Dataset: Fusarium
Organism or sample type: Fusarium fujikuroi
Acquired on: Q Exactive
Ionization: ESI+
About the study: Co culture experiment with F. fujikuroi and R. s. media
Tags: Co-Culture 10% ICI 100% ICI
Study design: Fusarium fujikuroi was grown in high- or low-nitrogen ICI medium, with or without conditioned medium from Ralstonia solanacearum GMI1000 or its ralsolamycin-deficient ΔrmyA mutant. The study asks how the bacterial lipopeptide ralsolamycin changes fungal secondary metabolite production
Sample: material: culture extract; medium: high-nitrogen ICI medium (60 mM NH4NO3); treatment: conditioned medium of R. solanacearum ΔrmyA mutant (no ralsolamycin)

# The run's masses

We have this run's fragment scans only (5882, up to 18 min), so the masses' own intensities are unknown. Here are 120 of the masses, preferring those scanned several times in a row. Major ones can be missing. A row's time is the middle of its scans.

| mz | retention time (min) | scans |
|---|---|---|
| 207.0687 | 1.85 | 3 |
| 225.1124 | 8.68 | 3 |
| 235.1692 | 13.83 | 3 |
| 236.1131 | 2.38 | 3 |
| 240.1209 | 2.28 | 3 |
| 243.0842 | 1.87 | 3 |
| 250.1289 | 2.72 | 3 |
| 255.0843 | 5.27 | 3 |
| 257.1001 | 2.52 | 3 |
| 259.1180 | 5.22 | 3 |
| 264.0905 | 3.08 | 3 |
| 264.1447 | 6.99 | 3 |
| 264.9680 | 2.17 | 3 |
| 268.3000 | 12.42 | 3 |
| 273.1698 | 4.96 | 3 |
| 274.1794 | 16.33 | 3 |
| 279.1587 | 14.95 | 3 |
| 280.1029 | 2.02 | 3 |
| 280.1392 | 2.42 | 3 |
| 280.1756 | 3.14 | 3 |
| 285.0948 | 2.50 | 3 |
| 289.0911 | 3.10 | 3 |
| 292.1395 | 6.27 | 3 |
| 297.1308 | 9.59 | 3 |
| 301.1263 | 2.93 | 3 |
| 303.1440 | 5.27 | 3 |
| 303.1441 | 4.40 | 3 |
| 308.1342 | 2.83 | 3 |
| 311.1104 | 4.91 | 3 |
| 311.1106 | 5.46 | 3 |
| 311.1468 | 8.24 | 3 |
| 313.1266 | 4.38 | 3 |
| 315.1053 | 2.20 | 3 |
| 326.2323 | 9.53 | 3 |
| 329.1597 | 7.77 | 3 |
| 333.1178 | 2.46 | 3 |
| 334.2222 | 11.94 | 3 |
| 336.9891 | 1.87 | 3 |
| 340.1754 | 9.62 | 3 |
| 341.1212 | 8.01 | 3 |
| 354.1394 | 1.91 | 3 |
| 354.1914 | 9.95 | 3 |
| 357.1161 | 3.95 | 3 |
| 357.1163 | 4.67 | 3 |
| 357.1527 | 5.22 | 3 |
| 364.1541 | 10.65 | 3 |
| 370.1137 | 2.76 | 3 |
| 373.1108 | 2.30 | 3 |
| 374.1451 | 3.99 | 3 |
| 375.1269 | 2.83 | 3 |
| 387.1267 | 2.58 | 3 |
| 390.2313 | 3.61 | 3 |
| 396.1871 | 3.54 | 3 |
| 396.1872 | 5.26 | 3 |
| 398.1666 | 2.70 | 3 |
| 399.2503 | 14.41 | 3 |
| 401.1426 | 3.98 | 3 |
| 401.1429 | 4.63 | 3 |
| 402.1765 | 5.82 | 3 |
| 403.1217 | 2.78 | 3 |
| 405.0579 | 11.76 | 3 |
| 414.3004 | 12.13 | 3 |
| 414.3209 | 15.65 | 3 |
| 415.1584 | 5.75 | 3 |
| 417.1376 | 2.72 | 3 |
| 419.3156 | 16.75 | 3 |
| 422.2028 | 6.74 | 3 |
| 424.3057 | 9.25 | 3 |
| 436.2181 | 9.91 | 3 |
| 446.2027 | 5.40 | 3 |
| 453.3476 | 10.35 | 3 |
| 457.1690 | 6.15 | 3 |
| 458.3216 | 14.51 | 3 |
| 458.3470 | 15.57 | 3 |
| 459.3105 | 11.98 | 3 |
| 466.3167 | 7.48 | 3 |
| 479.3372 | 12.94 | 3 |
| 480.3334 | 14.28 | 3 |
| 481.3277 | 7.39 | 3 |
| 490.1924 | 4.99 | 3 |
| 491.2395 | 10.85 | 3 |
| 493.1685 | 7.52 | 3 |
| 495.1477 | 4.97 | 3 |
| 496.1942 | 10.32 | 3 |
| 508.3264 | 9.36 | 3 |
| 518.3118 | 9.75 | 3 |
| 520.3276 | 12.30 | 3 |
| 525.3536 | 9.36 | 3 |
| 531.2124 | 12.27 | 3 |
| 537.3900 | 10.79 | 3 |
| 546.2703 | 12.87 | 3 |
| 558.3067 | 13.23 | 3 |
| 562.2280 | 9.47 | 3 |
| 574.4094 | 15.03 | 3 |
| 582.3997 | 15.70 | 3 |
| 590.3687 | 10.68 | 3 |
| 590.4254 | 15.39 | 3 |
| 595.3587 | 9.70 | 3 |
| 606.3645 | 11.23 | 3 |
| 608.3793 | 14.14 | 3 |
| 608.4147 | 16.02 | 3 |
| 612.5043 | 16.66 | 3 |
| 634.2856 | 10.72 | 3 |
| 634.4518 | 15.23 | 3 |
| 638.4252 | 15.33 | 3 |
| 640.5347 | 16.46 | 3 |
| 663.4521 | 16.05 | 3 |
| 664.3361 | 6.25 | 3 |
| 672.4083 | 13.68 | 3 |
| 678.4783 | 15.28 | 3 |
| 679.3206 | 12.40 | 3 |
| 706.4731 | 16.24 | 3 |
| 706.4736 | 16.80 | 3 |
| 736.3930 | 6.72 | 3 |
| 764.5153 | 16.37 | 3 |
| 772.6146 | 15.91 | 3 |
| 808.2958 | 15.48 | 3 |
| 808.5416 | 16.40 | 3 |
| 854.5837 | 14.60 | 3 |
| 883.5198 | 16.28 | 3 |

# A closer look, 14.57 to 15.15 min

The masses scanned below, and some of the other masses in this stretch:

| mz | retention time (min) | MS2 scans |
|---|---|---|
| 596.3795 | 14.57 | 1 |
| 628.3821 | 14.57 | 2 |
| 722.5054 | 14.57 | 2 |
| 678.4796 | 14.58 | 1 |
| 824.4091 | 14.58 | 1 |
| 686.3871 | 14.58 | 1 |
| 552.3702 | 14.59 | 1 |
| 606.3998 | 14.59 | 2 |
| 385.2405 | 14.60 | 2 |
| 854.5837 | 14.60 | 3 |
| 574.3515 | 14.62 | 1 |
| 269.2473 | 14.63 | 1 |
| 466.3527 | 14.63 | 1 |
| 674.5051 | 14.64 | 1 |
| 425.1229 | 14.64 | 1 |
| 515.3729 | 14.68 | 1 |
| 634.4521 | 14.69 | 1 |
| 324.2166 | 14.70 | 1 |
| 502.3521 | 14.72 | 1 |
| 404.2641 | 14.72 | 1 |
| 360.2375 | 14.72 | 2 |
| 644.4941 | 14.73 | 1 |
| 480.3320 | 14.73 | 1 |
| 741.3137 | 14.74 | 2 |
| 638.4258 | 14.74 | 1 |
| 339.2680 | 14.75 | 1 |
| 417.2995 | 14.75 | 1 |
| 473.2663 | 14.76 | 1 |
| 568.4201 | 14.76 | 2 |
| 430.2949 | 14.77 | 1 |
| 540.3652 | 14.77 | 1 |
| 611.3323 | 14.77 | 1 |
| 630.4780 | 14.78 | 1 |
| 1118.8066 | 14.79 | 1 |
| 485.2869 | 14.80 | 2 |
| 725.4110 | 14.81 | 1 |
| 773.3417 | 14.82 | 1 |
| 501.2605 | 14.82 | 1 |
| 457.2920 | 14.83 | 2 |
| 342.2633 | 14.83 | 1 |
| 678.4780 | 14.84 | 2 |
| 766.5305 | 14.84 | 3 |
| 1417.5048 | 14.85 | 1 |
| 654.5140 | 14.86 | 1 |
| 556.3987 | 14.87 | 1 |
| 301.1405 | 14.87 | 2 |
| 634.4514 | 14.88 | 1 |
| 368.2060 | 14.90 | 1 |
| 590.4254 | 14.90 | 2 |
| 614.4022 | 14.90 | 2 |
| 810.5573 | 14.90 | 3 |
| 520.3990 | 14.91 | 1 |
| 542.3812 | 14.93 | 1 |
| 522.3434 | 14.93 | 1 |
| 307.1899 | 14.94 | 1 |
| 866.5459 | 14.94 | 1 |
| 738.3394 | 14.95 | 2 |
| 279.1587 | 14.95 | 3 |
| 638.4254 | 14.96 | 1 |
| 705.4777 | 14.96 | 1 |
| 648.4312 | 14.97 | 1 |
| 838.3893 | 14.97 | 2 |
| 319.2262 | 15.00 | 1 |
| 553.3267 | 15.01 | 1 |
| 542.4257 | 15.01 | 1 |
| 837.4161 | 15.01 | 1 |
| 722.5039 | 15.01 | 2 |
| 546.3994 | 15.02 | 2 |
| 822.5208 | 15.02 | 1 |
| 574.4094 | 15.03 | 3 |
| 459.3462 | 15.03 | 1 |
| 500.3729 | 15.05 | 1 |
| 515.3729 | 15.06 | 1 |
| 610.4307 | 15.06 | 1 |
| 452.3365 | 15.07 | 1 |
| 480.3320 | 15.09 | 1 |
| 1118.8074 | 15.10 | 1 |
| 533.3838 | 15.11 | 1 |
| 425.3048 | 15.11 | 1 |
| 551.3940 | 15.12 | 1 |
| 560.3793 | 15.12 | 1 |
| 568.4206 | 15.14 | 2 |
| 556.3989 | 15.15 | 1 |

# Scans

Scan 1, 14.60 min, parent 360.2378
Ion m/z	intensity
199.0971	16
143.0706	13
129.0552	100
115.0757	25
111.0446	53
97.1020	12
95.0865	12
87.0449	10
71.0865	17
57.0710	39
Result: Likely formula C18H30O6 ([M+NH4]+, ion C18H34NO6+).
Annotated peaks:
57.0710: C4H9+
71.0865: C5H11+
87.0449: C4H7O2+
95.0865: C7H11+
97.1020: C7H13+
111.0446: C6H7O2+
115.0757: C6H11O2+
129.0552: C6H9O3+
199.0971: C10H15O4+ (C8H19NO2 lost)

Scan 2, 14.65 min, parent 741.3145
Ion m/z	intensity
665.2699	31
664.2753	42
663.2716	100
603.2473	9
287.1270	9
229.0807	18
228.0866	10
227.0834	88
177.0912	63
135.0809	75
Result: Mass differences fit C6H6 to 663.2716.

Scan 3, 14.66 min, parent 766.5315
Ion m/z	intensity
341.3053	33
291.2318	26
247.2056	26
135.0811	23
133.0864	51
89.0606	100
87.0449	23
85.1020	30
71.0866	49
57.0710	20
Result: [M+NH4]+ of C39H72O13; a weak lead is CCCCCCCCCc1ccc(OCCOCCOCCOCCOCCOCCOCCOCCOCCOCCOCCOCCO)cc1 or something close to it. Class: Phenol ethers.
Annotated peaks:
57.0710: C4H9+
71.0866: C5H11+
85.1020: C6H13+
87.0449: C4H7O2+
89.0606: C4H9O2+
133.0864: C6H13O3+
135.0811: C9H11O+
247.2056: C17H27O+
291.2318: C19H31O2+
341.3053: C21H41O3+
Ranked candidates for C39H72O13 [M+NH4]+:
CCCCCCCCCc1ccc(OCCOCCOCCOCCOCCOCCOCCOCCOCCOCCOCCOCCO)cc1 (34%)
CCCCCCC(C)(C)c1ccc(OCCOCCOCCOCCOCCOCCOCCOCCOCCOCCOCCOCCO)cc1 (10%)
CCC(C)CCC(CC)c1ccc(OCCOCCOCCOCCOCCOCCOCCOCCOCCOCCOCCOCCO)cc1 (6%)
CCCCC(CCCC)c1ccc(OCCOCCOCCOCCOCCOCCOCCOCCOCCOCCOCCOCCO)cc1 (3%)
not listed (47%)

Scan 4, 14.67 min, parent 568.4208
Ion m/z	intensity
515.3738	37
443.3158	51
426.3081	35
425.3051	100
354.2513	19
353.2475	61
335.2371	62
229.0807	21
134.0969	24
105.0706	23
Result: Ion formula C32H58NO7+; adduct and structure open. Much of the strong signal is not assigned to this ion.

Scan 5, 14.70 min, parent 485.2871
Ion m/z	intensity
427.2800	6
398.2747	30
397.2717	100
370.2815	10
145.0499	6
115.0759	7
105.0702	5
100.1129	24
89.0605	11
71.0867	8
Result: Ion formula probably C27H42NaO6+. Class: Steroids and steroid derivatives. This ion alone may not settle the call.
Annotated peaks:
71.0867: C5H11+
105.0702: C8H9+
115.0759: C6H11O2+
145.0499: C6H9O4+
397.2717: C24H38NaO3+ (C3H4O3 lost)

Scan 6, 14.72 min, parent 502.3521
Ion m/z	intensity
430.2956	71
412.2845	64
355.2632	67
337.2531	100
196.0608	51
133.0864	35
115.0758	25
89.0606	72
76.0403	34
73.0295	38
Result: Ion formula probably C30H48NO5+. Class: Steroids and steroid derivatives.
Annotated peaks:
73.0295: C3H5O2+
76.0403: C2H6NO2+
115.0758: C6H11O2+
196.0608: C9H10NO4+
337.2531: C24H33O+ (C6H15NO4 lost)
355.2632: C24H35O2+ (C6H13NO3 lost)
412.2845: C26H38NO3+ (C4H10O2 lost)
430.2956: C26H40NO4+ (C4H8O lost)

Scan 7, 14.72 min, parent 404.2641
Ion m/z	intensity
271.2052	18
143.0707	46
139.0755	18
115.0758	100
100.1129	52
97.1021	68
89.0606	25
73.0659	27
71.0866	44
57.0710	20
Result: Ion formula probably C20H38NO7+.
Annotated peaks:
57.0710: C4H9+
71.0866: C5H11+
73.0659: C4H9O+
89.0606: C4H9O2+
97.1021: C7H13+
115.0758: C6H11O2+
139.0755: C8H11O2+
271.2052: C19H27O+

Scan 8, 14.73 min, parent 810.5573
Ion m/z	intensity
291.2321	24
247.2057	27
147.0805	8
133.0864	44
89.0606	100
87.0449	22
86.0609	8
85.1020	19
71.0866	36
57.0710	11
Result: [M+NH4]+ of C41H76O14; a weak lead is CCCCCCCCCc1ccc(OCCOCCOCCOCCOCCOCCOCCOCCOCCOCCOCCOCCOCCO)cc1 or something close to it.
Annotated peaks:
57.0710: C4H9+
71.0866: C5H11+
85.1020: C6H13+
87.0449: C4H7O2+
89.0606: C4H9O2+
133.0864: C6H13O3+
147.0805: C10H11O+
247.2057: C17H27O+
291.2321: C19H31O2+
Ranked candidates for C41H76O14 [M+NH4]+:
CCCCCCCCCc1ccc(OCCOCCOCCOCCOCCOCCOCCOCCOCCOCCOCCOCCOCCO)cc1 (23%)
CCCCCCC(C)(C)c1ccc(OCCOCCOCCOCCOCCOCCOCCOCCOCCOCCOCCOCCOCCO)cc1 (5%)
CCC(C)CCC(CC)c1ccc(OCCOCCOCCOCCOCCOCCOCCOCCOCCOCCOCCOCCOCCO)cc1 (5%)
CCCCCC(C)(CC)c1ccc(OCCOCCOCCOCCOCCOCCOCCOCCOCCOCCOCCOCCOCCO)cc1 (3%)
not listed (64%)

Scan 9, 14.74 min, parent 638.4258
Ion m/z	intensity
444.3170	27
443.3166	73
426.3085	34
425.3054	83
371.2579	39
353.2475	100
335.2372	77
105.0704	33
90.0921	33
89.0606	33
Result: Small ions: 105.0704 C8H9+, 90.0921 C4H12NO+, 89.0606 C4H9O2+. Often a marker: 89.0606 (polyethylene glycol unit); isomers are possible.

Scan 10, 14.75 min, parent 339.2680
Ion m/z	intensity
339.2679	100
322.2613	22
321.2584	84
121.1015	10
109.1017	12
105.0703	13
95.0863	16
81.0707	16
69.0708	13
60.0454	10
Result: Ion formula probably C24H35O+.
Annotated peaks:
69.0708: C5H9+
81.0707: C6H9+
95.0863: C7H11+
105.0703: C8H9+
109.1017: C8H13+
121.1015: C9H13+
321.2584: C24H33+ (H2O lost)
339.2679: precursor

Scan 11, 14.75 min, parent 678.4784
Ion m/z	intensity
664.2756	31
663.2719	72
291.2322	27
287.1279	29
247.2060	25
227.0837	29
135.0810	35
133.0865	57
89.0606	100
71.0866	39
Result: [M+NH4]+ of C35H64O11; a weak lead is CCCCCCCCCc1ccc(OCCOCCOCCOCCOCCOCCOCCOCCOCCOCCO)cc1 or something close to it.
Annotated peaks:
71.0866: C5H11+
89.0606: C4H9O2+
133.0865: C6H13O3+
135.0810: C9H11O+
247.2060: C17H27O+
287.1279: C17H19O4+
291.2322: C19H31O2+
Ranked candidates for C35H64O11 [M+NH4]+:
CCCCCCCCCc1ccc(OCCOCCOCCOCCOCCOCCOCCOCCOCCOCCO)cc1 (16%)
CCCCCCCCCc1ccccc1OCCOCCOCCOCCOCCOCCOCCOCCOCCOCCO (3%)
not listed (81%)

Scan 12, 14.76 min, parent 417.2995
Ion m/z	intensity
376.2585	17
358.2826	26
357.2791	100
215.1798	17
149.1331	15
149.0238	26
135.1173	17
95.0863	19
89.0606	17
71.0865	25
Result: Ion formula probably C26H41O4+. Class: Steroids and steroid derivatives.
Annotated peaks:
71.0865: C5H11+
95.0863: C7H11+
135.1173: C10H15+
149.0238: C8H5O3+
149.1331: C11H17+
215.1798: C16H23+
357.2791: C24H37O2+ (C2H4O2 lost)

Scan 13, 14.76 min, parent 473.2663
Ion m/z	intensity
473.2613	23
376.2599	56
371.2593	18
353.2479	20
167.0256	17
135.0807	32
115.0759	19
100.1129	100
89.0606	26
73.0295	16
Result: Small ions: 100.1129 C6H14N+, 89.0606 C4H9O2+, 73.0295 C3H5O2+. Often a marker: 89.0606 (polyethylene glycol unit); isomers are possible. Tentative formulas, best first: C26H37N2O6+ 0.10.

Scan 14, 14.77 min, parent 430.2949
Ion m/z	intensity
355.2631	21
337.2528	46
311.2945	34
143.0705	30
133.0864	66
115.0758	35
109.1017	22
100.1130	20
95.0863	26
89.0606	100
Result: Ion formula C26H40NO4+; adduct and structure open. Class: Steroids and steroid derivatives.
Annotated peaks:
95.0863: C7H11+
100.1130: C6H14N+
109.1017: C8H13+
115.0758: C6H11O2+
337.2528: C24H33O+ (C2H7NO3 lost)
355.2631: C24H35O2+ (C2H5NO2 lost)

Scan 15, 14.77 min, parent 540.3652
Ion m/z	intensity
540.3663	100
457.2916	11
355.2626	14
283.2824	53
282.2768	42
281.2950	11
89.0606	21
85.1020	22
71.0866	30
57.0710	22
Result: Ion formula probably C26H55NO8P+.
Annotated peaks:
57.0710: C4H9+
71.0866: C5H11+
85.1020: C6H13+
89.0606: C4H9O2+
355.2626: C17H40O5P+ (C9H15NO3 lost)
457.2916: C21H46O8P+ (C5H9N lost)
540.3663: precursor

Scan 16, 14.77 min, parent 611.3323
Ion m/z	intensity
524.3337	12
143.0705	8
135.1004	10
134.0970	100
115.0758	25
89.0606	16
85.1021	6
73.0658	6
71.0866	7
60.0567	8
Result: Small ions: 134.0970 C9H12N+, 89.0606 C4H9O2+, 85.1021 C6H13+, 73.0658 C4H9O+, 71.0866 C5H11+. Often a marker: 89.0606 (polyethylene glycol unit); isomers are possible.

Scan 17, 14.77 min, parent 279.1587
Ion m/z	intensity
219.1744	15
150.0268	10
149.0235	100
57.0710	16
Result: [M+H]+ of C16H22O4; a weak lead is Dibutyl phthalate, CCCCOC(=O)c1ccccc1C(=O)OCCCC or something close to it. Class: Benzene and substituted derivatives.
Annotated peaks:
57.0710: C4H9+
149.0235: C8H5O3+ (C8H18O lost)

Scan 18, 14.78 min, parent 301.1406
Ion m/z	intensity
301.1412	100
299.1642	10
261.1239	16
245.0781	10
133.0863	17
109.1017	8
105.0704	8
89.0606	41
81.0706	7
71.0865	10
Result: Appears at about the same time as scan 17, and together they fit one molecule, C16H22O4, as [M+H]+ there and [M+Na]+ here. The ion is then C16H22NaO4+.
Annotated peaks:
71.0865: C5H11+
81.0706: C6H9+
105.0704: C8H9+ (C8H13NaO4 lost)
109.1017: C8H13+ (C8H9NaO4 lost)
245.0781: C12H14NaO4+ (C4H8 lost)
301.1412: precursor

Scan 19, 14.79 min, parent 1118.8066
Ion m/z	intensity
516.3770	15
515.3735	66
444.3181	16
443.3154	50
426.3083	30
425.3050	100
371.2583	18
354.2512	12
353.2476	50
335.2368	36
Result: Likely formula C32H54O7 ([2M+NH4]+, ion C64H112NO14+). This ion alone may not settle the call.
Annotated peaks:
335.2368: C24H31O+
353.2476: C24H33O2+
371.2583: C24H35O3+
425.3050: C28H41O3+
443.3154: C28H43O4+
515.3735: C32H51O5+

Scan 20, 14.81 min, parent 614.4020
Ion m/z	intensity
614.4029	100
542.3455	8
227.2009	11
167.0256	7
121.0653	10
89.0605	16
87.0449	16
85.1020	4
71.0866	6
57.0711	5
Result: Likely formula C34H57NO7 ([M+Na]+, ion C34H57NNaO7+). This ion alone may not settle the call.
Annotated peaks:
57.0711: C4H9+
71.0866: C5H11+
85.1020: C6H13+
87.0449: C4H7O2+
121.0653: C8H9O+
227.2009: C14H27O2+
542.3455: C30H49NNaO6+ (C4H8O lost)
614.4029: precursor

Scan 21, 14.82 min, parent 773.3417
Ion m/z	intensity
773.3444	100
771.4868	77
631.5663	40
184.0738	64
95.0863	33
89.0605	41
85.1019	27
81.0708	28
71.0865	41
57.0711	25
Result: Small ions: 95.0863 C7H11+, 89.0605 C4H9O2+, 85.1019 C6H13+, 81.0708 C6H9+, 71.0865 C5H11+, 57.0711 C4H9+. Often a marker: 89.0605 (polyethylene glycol unit); isomers are possible.

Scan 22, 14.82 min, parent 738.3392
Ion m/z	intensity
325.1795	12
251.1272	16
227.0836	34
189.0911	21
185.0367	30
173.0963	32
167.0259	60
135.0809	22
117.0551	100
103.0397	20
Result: Small ions: 117.0551 C5H9O3+, 103.0397 C4H7O3+.

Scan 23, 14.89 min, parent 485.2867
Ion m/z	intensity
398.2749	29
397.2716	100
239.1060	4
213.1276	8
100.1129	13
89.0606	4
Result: Small ions: 100.1129 C6H14N+. Tentative formulas, best first: C24H41N2O8+ 0.11.

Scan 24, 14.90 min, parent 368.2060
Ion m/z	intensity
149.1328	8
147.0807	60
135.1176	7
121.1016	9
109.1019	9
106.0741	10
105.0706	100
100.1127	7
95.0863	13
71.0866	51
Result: Likely formula C19H26O6 ([M+NH4]+, ion C19H30NO6+).
Annotated peaks:
71.0866: C5H11+
95.0863: C7H11+
105.0706: C8H9+
109.1019: C8H13+
121.1016: C9H13+
135.1176: C10H15+
147.0807: C10H11O+
149.1328: C11H17+

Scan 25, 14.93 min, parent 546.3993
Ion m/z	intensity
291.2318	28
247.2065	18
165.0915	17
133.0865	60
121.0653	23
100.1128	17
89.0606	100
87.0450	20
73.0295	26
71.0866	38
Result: [M+NH4]+ of C29H52O8; a weak lead is CCCCCCCCCc1ccc(OCCOCCOCCOCCOCCOCCOCCO)cc1 or something close to it. Class: Phenol ethers.
Annotated peaks:
71.0866: C5H11+
73.0295: C3H5O2+
87.0450: C4H7O2+
121.0653: C8H9O+
165.0915: C10H13O2+
247.2065: C17H27O+
291.2318: C19H31O2+
Ranked candidates for C29H52O8 [M+NH4]+:
CCCCCCCCCc1ccc(OCCOCCOCCOCCOCCOCCOCCO)cc1 (41%)
CCCCCCC(C)(C)c1ccc(OCCOCCOCCOCCOCCOCCOCCO)cc1 (6%)
CCC(C)CCC(CC)c1ccc(OCCOCCOCCOCCOCCOCCOCCO)cc1 (5%)
CC(C)CCCCCCc1ccc(OCCOCCOCCOCCOCCOCCOCCO)cc1 (3%)
not listed (45%)

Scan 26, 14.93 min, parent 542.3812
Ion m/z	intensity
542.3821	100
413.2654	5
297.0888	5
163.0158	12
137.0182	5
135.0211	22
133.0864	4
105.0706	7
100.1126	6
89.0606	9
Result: Likely formula C31H53NO5 ([M+Na]+, ion C31H53NNaO5+). Class: Steroids and steroid derivatives. This ion alone may not settle the call.
Annotated peaks:
100.1126: C6H14N+
105.0706: C8H9+
413.2654: C24H38NaO4+ (C7H15NO lost)
542.3821: precursor

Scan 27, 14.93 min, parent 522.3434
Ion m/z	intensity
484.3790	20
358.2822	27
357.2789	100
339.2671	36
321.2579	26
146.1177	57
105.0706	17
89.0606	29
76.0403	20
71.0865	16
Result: Likely formula C29H47NO7 ([M+H]+, ion C29H48NO7+). Class: Steroids and steroid derivatives.
Annotated peaks:
71.0865: C5H11+
76.0403: C2H6NO2+
105.0706: C8H9+
146.1177: C7H16NO2+
357.2789: C24H37O2+ (C5H11NO5 lost)

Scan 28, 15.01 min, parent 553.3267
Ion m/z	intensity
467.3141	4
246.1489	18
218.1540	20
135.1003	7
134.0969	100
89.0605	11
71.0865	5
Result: Small ions: 134.0969 C9H12N+, 89.0605 C4H9O2+, 71.0865 C5H11+.

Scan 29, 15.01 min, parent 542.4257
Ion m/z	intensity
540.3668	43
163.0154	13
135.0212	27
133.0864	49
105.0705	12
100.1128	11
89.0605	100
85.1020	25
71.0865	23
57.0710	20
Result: [M+NH4]+ of C27H56O9; a weak lead is CCCCCCCCCCCOCCOCCOCCOCCOCCOCCOCCOCCO or something close to it. Class: Organooxygen compounds.
Annotated peaks:
57.0710: C4H9+
71.0865: C5H11+
85.1020: C6H13+
89.0605: C4H9O2+
105.0705: C8H9+
133.0864: C6H13O3+

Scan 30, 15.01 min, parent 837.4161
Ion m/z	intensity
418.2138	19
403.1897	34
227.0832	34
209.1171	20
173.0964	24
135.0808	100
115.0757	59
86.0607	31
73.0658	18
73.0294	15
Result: Small ions: 86.0607 C4H8NO+, 73.0658 C4H9O+, 73.0294 C3H5O2+.

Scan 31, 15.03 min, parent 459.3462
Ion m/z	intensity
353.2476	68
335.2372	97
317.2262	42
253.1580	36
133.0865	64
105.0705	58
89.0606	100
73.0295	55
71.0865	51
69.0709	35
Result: Small ions: 105.0705 C8H9+, 89.0606 C4H9O2+, 73.0295 C3H5O2+, 71.0865 C5H11+, 69.0709 C5H9+. Often a marker: 89.0606 (polyethylene glycol unit); isomers are possible.

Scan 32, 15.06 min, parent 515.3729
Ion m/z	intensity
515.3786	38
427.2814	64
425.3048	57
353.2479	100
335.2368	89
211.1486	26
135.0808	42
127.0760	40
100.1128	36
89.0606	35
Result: Ion formula probably C32H51O5+. Possibly formed in the source.
Annotated peaks:
127.0760: C7H11O2+
135.0808: C9H11O+
211.1486: C16H19+
353.2479: C24H33O2+ (C8H18O3 lost)
425.3048: C28H41O3+ (C4H10O2 lost)
515.3786: precursor

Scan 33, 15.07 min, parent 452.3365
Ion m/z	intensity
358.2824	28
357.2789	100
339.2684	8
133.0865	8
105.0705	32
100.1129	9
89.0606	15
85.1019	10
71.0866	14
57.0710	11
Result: Likely formula C26H42O5 ([M+NH4]+, ion C26H46NO5+).
Annotated peaks:
57.0710: C4H9+
71.0866: C5H11+
85.1019: C6H13+
105.0705: C8H9+
339.2684: C24H35O+
357.2789: C24H37O2+
Ranked candidates for C26H42O5 [M+NH4]+:
CC(=O)OC1CC2CC(O)CCC2(C)C2CCC3(C)C(C(C)CCC(=O)O)CCC3C12 (18%)
CC(=O)OC1CCC2(C)C(C1)CC(O)C1C2CCC2(C)C(C(C)CCC(=O)O)CCC12 (17%)
CC(=O)OC1CCC2(C)C(CCC3C2CC(O)C2(C)C(C(C)CCC(=O)O)CCC32)C1 (12%)
CC(=O)OC1CCC2(C)C3CCC4(C)C(C(C)CCC(=O)O)CCC4C3CCC2(O)C1 (10%)
CC(=O)OC1CC2C(CCC3CC(O)CCC32C)C2CCC(C(C)CCC(=O)O)C12C (3%)
not listed (40%)

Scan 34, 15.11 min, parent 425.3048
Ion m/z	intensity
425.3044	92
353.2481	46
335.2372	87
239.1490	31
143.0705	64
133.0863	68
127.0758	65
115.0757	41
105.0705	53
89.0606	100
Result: Ion formula probably C28H41O3+. Possibly formed in the source.
Annotated peaks:
105.0705: C8H9+
115.0757: C6H11O2+
127.0758: C7H11O2+
335.2372: C24H31O+ (C4H10O2 lost)
353.2481: C24H33O2+ (C4H8O lost)
425.3044: precursor

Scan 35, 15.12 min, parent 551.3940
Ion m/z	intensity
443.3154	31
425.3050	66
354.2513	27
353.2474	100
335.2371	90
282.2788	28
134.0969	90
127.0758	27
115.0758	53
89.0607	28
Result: Ion formula probably C32H55O7+. This ion alone may not settle the call. Much of the strong signal is not assigned to this ion.

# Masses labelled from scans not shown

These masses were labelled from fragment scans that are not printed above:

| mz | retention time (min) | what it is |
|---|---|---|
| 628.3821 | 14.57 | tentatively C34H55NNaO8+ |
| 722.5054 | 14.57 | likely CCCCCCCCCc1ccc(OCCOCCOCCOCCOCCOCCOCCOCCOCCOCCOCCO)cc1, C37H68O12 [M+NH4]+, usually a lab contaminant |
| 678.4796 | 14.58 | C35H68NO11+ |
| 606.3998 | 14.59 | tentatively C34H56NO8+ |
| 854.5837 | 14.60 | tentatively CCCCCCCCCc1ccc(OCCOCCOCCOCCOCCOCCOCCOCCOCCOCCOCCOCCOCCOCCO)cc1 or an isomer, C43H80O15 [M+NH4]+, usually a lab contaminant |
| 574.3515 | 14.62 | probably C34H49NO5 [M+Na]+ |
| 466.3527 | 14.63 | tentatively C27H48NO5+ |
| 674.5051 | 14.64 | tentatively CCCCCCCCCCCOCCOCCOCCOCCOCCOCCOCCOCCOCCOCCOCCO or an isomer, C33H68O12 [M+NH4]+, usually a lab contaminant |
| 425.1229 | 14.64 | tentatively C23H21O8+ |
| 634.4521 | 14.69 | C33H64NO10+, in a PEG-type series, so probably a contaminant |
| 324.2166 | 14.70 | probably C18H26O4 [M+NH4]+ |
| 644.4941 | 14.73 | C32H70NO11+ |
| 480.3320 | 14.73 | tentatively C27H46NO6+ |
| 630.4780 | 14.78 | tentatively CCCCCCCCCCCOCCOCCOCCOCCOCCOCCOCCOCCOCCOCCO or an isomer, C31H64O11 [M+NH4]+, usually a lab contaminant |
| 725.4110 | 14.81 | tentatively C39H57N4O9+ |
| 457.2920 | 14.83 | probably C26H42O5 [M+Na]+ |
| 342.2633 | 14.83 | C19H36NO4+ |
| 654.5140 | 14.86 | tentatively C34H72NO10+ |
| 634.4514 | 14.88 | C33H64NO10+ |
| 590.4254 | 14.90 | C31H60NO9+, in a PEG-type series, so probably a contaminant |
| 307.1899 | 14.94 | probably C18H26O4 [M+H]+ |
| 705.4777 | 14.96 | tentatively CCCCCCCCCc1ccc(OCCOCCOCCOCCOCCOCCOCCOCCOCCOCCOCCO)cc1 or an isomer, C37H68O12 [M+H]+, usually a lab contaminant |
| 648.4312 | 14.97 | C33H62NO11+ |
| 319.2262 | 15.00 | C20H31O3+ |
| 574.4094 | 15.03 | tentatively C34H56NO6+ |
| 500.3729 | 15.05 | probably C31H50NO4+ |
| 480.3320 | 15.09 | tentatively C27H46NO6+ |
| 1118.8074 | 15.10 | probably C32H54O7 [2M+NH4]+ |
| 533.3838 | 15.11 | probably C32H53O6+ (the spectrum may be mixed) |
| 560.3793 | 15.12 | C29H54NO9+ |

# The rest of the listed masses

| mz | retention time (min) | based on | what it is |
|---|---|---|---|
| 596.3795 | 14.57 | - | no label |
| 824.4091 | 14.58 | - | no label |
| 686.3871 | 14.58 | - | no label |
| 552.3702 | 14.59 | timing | probably [M+H]+ of the molecule that gives 574.3515 (C34H49NO5) |
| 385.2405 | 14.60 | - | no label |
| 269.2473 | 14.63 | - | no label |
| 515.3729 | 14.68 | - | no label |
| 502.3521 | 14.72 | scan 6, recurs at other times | tentatively C30H48NO5+ (perhaps background, or a peak's tail) |
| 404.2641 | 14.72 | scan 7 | tentatively C20H38NO7+ |
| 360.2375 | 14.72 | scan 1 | probably C18H30O6 [M+NH4]+ |
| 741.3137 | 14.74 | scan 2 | no label |
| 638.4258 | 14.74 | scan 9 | no label |
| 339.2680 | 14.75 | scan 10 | tentatively C24H35O+ |
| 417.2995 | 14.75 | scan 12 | tentatively C26H41O4+ |
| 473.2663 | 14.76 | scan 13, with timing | probably [M+K]+ of the molecule that gives 457.2920 (C26H42O5) |
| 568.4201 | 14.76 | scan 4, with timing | probably [M+NH4]+ of the molecule that gives 1118.8066 (C32H54O7) |
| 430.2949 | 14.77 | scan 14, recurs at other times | C26H40NO4+ (perhaps background, or a peak's tail) |
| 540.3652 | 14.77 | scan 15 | tentatively C26H55NO8P+ |
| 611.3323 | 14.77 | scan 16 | no label |
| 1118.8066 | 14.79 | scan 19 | probably C32H54O7 [2M+NH4]+ |
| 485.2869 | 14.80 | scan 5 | tentatively C27H42NaO6+ |
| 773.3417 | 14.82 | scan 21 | no label |
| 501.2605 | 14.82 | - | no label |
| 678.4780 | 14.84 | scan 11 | tentatively CCCCCCCCCc1ccc(OCCOCCOCCOCCOCCOCCOCCOCCOCCOCCO)cc1 or an isomer, C35H64O11 [M+NH4]+, usually a lab contaminant |
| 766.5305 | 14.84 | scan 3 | tentatively CCCCCCCCCc1ccc(OCCOCCOCCOCCOCCOCCOCCOCCOCCOCCOCCOCCO)cc1 or an isomer, C39H72O13 [M+NH4]+, usually a lab contaminant |
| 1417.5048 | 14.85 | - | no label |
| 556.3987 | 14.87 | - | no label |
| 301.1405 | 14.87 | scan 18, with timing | probably [M+Na]+ of the molecule that gives 279.1587 (tentatively Dibutyl phthalate or an isomer), usually a lab contaminant |
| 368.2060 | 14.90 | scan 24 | probably C19H26O6 [M+NH4]+ |
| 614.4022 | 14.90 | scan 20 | probably C34H57NO7 [M+Na]+ |
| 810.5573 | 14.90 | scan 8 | tentatively CCCCCCCCCc1ccc(OCCOCCOCCOCCOCCOCCOCCOCCOCCOCCOCCOCCOCCO)cc1 or an isomer, C41H76O14 [M+NH4]+, usually a lab contaminant |
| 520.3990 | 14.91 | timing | probably [M+H]+ of the molecule that gives 542.3812 (C31H53NO5) |
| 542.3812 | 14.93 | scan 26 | probably C31H53NO5 [M+Na]+ |
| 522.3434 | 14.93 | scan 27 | probably C29H47NO7 [M+H]+ |
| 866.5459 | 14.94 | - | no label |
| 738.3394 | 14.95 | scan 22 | no label |
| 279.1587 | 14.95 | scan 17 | tentatively Dibutyl phthalate or an isomer, C16H22O4 [M+H]+, usually a lab contaminant |
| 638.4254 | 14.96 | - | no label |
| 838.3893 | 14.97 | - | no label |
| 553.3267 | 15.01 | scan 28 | no label |
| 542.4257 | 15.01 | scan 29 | tentatively CCCCCCCCCCCOCCOCCOCCOCCOCCOCCOCCOCCO or an isomer, C27H56O9 [M+NH4]+, usually a lab contaminant |
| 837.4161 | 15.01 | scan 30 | no label |
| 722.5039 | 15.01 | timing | probably [M+NH4]+ of the molecule that gives 705.4777 (C37H68O12), usually a lab contaminant |
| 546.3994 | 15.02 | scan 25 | tentatively CCCCCCCCCc1ccc(OCCOCCOCCOCCOCCOCCOCCO)cc1 or an isomer, C29H52O8 [M+NH4]+, usually a lab contaminant |
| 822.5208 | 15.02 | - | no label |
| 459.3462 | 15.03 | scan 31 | no label |
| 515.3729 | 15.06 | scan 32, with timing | probably [M+H-2H2O]+ of the molecule that gives 1118.8074 (C32H54O7) |
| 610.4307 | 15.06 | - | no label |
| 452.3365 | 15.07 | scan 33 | probably C26H42O5 [M+NH4]+ |
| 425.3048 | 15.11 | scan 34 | tentatively C28H41O3+ |
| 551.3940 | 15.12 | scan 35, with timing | probably [M+H]+ of the molecule that gives 1118.8074 (C32H54O7) |
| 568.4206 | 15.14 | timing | probably [M+NH4]+ of the molecule that gives 1118.8074 (C32H54O7) |
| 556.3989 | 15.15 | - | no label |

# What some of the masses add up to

- At 14.62 min, 2 masses probably come from one molecule, C34H49NO5: 574.3515 [M+Na]+ and 552.3702 [M+H]+.
- At 14.79 min, 2 masses probably come from one molecule, C32H54O7: 1118.8066 [2M+NH4]+ and 568.4201 [M+NH4]+.
- At 14.83 min, 2 masses probably come from one molecule, C26H42O5: 457.2920 [M+Na]+ and 473.2663 [M+K]+.
- At 14.93 min, 2 masses probably come from one molecule, C31H53NO5: 542.3812 [M+Na]+ and 520.3990 [M+H]+.
- At 14.95 min, 2 masses probably come from one molecule, tentatively Dibutyl phthalate or an isomer (C16H22O4), usually a lab contaminant: 279.1587 [M+H]+ and 301.1405 [M+Na]+.
- At 14.96 min, 2 masses probably come from one molecule, tentatively CCCCCCCCCc1ccc(OCCOCCOCCOCCOCCOCCOCCOCCOCCOCCOCCO)cc1 or an isomer (C37H68O12), usually a lab contaminant: 705.4777 [M+H]+ and 722.5039 [M+NH4]+.
- At 15.10 min, 4 masses probably come from one molecule, C32H54O7: 1118.8074 [2M+NH4]+, 551.3940 [M+H]+, 568.4206 [M+NH4]+ and 515.3729 [M+H-2H2O]+.